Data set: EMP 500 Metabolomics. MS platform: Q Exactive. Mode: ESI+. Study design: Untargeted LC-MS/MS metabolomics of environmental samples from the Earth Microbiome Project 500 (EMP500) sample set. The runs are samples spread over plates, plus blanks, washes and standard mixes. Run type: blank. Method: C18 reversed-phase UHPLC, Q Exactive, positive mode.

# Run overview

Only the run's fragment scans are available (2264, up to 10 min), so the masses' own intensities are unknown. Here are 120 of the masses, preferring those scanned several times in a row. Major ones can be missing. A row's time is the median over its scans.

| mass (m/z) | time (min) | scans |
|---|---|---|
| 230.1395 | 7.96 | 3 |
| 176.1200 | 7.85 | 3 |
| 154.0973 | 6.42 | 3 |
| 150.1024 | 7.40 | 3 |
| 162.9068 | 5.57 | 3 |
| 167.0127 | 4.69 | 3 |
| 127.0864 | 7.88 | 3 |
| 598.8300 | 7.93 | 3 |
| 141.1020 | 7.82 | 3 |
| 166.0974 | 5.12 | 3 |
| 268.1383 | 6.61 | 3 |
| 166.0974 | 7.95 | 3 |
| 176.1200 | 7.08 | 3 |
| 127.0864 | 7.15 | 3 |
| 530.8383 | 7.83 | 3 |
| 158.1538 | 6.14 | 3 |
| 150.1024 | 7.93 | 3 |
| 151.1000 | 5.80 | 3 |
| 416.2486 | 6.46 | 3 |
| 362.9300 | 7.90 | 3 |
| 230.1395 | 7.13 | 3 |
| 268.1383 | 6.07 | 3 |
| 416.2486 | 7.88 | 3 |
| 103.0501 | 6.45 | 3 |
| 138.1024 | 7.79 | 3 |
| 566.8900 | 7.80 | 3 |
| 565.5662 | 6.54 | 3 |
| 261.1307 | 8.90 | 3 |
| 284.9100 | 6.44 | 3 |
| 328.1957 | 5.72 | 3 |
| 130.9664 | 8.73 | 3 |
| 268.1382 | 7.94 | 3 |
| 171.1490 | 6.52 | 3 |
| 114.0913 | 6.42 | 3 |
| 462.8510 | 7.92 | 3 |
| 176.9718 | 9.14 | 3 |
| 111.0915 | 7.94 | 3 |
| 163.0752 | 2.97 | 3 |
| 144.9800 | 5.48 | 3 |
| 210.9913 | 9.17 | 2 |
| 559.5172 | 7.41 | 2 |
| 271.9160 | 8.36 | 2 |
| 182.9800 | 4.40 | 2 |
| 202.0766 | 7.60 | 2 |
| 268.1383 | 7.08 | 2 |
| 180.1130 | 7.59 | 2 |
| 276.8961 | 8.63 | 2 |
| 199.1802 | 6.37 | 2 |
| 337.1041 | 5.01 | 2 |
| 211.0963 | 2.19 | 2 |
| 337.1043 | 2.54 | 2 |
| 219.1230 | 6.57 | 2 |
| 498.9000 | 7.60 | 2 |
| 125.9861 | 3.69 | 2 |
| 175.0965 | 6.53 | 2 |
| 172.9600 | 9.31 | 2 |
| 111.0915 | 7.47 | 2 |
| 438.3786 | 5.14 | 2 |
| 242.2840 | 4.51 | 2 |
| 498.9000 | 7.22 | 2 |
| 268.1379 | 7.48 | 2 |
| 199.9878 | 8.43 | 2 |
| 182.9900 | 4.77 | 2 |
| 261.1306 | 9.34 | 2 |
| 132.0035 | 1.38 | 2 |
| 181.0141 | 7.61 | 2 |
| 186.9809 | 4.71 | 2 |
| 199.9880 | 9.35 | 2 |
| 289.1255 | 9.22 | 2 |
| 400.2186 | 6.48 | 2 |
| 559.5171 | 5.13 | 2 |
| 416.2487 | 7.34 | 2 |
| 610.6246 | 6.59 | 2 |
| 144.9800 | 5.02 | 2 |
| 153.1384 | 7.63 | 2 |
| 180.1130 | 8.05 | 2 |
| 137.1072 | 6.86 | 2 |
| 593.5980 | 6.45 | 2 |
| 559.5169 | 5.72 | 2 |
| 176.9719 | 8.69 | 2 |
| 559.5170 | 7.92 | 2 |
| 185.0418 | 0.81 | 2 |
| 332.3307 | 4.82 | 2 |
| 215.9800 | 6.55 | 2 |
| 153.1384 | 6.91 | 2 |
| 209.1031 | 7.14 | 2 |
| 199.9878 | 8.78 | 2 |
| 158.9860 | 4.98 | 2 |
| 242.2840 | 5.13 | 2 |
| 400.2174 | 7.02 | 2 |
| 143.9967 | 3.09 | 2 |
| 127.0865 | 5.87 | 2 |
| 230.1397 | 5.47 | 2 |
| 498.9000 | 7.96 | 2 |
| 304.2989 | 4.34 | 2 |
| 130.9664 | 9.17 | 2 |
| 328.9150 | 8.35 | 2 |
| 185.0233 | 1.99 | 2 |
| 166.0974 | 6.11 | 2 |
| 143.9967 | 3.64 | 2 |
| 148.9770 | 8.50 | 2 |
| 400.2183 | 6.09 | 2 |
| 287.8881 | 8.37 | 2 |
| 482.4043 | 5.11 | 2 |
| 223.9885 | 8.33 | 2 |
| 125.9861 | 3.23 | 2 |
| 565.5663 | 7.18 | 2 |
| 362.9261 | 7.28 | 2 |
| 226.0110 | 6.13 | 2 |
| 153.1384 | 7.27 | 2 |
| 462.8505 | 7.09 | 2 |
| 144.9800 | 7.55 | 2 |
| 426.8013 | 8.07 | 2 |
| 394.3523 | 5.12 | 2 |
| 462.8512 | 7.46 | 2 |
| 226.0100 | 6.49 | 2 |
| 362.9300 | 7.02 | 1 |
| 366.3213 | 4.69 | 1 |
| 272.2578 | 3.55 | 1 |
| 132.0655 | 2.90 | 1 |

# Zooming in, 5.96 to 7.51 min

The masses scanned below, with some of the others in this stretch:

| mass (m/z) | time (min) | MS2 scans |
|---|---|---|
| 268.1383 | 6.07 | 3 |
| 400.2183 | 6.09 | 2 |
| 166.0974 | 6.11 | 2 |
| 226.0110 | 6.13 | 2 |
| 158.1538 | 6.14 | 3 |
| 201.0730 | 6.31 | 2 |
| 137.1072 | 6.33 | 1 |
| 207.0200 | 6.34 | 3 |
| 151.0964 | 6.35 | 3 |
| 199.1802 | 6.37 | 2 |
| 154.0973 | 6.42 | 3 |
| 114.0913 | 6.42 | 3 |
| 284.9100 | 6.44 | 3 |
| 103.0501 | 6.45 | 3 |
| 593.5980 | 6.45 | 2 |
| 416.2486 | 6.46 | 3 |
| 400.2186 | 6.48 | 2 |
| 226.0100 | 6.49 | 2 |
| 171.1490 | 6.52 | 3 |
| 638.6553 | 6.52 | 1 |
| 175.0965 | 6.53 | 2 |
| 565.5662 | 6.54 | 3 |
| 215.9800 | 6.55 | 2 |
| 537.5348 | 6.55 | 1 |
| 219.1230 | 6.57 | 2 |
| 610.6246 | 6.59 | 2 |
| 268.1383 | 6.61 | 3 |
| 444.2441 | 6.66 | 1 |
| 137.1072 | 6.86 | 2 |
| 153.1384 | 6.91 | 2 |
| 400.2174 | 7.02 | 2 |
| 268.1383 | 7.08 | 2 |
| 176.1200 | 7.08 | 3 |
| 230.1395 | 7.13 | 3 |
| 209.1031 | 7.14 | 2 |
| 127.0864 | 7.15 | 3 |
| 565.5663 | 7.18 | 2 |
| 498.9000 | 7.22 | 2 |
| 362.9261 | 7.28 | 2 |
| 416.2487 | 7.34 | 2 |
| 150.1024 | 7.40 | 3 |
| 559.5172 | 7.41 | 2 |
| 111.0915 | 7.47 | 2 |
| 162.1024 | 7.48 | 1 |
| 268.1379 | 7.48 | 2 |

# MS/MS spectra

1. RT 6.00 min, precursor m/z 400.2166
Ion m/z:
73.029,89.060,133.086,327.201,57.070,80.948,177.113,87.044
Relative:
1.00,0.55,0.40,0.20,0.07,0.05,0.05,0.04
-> Best ion formula, uncertain: C16H34NO10+.
Peaks: 327.201: C14H31O8+ | 177.113: C8H17O4+ | 89.060: C4H9O2+ | 87.044: C4H7O2+ | 73.029: C3H5O2+ | 57.070: C4H9+
Chance of each structure for C16H30O10 [M+NH4]+: O=C(O)CCOCCOCCOCCOCCOCCOCCC(=O)O, p=38% | O=COCCOCCOCCOCCOCCOCCOCCOC=O (in silico), p=3% | something else, p=59%

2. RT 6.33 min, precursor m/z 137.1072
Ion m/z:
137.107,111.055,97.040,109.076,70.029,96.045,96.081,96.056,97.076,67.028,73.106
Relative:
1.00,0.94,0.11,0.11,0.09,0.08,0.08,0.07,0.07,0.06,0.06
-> The ion is C8H13N2+. A better scan would help confirm this.

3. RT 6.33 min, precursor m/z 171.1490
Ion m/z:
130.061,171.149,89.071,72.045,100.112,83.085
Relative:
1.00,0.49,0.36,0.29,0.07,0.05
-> C9H19N2O+; most likely C9H18N2O as [M+H]+. No structure assigned.

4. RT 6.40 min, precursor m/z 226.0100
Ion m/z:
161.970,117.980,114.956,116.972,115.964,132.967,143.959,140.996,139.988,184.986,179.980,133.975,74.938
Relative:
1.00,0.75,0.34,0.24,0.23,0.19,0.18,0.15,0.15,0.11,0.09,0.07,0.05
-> Likely inorganic or metal-containing ion.

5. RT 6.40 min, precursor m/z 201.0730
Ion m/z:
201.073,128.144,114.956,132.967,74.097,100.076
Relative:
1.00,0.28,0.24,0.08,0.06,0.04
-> Unassigned.

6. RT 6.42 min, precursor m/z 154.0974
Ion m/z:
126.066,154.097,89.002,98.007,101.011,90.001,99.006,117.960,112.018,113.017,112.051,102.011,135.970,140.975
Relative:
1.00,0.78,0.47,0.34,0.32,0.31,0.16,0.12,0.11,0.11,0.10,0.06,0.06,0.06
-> C7H12N3O+; most likely C7H11N3O as [M+H]+. No structure assigned.

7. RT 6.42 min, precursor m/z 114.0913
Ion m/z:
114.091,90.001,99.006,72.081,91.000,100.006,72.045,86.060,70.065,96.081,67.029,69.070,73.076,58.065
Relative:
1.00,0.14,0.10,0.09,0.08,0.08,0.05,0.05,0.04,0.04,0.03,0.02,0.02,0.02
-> C6H12NO+; most likely C6H11NO as [M+H]+. No structure assigned.

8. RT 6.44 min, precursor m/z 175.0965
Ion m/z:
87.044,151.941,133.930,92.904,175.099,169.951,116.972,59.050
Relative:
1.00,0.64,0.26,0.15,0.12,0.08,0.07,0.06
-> The ion is C8H15O4+. A better scan would help confirm this.

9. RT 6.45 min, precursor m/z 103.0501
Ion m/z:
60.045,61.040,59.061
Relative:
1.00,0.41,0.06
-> Likely Acetylurea, CC(=O)NC(N)=O (C3H6N2O2, [M+H]+).
Peaks: 60.045: C2H6NO+ | 59.061: C2H7N2+
Chance of each structure for C3H6N2O2 [M+H]+: Acetylurea, CC(=O)NC(N)=O, p=80% | something else, p=20%

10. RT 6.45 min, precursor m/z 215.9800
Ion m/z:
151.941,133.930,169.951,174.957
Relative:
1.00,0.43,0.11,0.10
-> Likely inorganic or metal-containing ion.

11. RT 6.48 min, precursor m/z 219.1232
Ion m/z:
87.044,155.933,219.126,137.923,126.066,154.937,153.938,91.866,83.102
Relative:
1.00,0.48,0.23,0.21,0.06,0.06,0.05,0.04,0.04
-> Best ion formula, uncertain: C11H15N4O+. This ion alone may not settle the call.

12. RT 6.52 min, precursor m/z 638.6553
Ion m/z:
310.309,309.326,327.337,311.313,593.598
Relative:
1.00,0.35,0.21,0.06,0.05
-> Formula candidates: C40H84N3O2+, score 0.35.

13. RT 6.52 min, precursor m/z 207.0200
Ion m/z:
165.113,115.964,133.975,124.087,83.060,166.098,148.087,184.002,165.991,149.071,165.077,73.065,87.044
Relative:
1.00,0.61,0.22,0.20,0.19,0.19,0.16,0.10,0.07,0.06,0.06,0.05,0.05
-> Unknown.

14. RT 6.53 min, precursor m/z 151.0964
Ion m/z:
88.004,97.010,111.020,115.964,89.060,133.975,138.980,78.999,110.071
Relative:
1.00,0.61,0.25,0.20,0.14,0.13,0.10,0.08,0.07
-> The ion is C6H15O4+. Some main peaks are unassigned, so the spectrum may be mixed.

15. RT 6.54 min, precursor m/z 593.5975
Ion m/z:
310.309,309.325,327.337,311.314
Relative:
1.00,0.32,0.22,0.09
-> [M+H]+ of C38H76N2O2; probably CCCCCCCCCCCCCCCCCC(=O)NCCNC(=O)CCCCCCCCCCCCCCCCC or a near isomer.
Peaks: 327.337: C20H43N2O+ | 310.309: C20H40NO+ | 309.325: C20H41N2+

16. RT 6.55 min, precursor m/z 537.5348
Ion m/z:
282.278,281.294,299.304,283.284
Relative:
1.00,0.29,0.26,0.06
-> [M+H]+ of C34H68N2O2; a weak lead is N-[2-(hexadecanoylamino)ethyl]hexadecanamide, CCCCCCCCCCCCCCCC(=O)NCCNC(=O)CCCCCCCCCCCCCCC or something close to it.
Peaks: 282.278: C18H36NO+ | 281.294: C18H37N2+

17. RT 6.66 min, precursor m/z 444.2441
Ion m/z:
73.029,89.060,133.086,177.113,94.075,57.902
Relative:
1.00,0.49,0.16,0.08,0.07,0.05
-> C18H38NO11+; most likely C18H34O11 as [M+NH4]+. No structure assigned.
Peaks: 177.113: C8H17O4+ | 89.060: C4H9O2+ | 73.029: C3H5O2+
Chance of each structure for C18H34O11 [M+NH4]+: O=C(O)CCOCCOCCOCCOCCOCCOCCOCCC(=O)O, p=15% | O=COCCOCCOCCOCCOCCOCCOCCOCCOC=O (in silico), p=14% | something else, p=71%

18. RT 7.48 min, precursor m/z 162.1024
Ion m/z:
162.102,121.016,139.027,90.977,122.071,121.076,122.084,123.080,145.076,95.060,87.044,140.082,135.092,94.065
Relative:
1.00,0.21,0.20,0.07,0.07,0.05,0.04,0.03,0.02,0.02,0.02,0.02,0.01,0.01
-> Best ion formula, uncertain: C9H12N3+. This spectrum alone may not be enough to confirm it.

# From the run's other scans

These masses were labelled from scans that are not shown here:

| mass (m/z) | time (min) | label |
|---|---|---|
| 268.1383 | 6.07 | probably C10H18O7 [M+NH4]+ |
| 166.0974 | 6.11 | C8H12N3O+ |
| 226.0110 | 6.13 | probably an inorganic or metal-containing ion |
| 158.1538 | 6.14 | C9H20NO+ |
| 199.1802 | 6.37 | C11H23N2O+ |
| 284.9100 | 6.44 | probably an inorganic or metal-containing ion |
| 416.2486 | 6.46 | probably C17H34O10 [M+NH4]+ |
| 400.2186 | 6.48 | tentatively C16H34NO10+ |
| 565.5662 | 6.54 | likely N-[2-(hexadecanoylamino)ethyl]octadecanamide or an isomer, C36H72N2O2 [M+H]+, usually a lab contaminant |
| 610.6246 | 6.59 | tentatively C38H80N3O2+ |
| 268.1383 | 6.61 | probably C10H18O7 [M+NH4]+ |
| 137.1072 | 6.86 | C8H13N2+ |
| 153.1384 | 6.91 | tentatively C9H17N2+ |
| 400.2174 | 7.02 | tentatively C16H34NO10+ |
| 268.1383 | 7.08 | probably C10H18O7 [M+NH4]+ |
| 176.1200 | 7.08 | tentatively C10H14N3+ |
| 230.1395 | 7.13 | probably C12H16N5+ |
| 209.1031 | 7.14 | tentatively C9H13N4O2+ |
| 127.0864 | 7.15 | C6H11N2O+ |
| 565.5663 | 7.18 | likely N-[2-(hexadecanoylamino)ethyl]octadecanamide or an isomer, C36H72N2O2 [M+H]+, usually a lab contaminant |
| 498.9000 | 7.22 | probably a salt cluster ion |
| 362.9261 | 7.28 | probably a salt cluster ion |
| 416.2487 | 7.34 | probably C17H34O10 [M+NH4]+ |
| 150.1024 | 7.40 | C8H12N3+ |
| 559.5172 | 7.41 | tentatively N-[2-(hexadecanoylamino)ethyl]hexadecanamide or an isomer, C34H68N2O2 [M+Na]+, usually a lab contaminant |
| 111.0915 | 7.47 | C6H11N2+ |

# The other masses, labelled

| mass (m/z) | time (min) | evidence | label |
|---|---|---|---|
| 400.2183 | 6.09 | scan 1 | tentatively C16H34NO10+ |
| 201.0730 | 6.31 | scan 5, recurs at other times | not assigned (perhaps background, or a peak's tail) |
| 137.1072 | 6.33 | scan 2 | probably C8H13N2+ |
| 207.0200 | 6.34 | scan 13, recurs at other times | not assigned (perhaps background, or a peak's tail) |
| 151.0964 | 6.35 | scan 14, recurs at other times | probably C6H15O4+ (the spectrum may be mixed) (perhaps background, or a peak's tail) |
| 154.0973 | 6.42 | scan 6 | probably C7H11N3O [M+H]+ |
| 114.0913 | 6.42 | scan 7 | probably C6H11NO [M+H]+ |
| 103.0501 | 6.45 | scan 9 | likely Acetylurea, C3H6N2O2 [M+H]+ |
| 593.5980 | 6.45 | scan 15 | likely CCCCCCCCCCCCCCCCCC(=O)NCCNC(=O)CCCCCCCCCCCCCCCCC or an isomer, C38H76N2O2 [M+H]+, usually a lab contaminant |
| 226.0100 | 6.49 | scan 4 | probably an inorganic or metal-containing ion |
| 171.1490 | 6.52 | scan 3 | probably C9H18N2O [M+H]+ |
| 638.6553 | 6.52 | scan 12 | not assigned |
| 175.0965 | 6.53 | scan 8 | probably C8H15O4+ |
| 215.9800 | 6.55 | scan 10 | probably an inorganic or metal-containing ion |
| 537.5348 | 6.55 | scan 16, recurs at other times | tentatively N-[2-(hexadecanoylamino)ethyl]hexadecanamide or an isomer, C34H68N2O2 [M+H]+, usually a lab contaminant (perhaps background, or a peak's tail) |
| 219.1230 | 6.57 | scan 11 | tentatively C11H15N4O+ |
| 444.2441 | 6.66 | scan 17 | probably C18H34O11 [M+NH4]+ |
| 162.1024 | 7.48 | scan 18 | tentatively C9H12N3+ |
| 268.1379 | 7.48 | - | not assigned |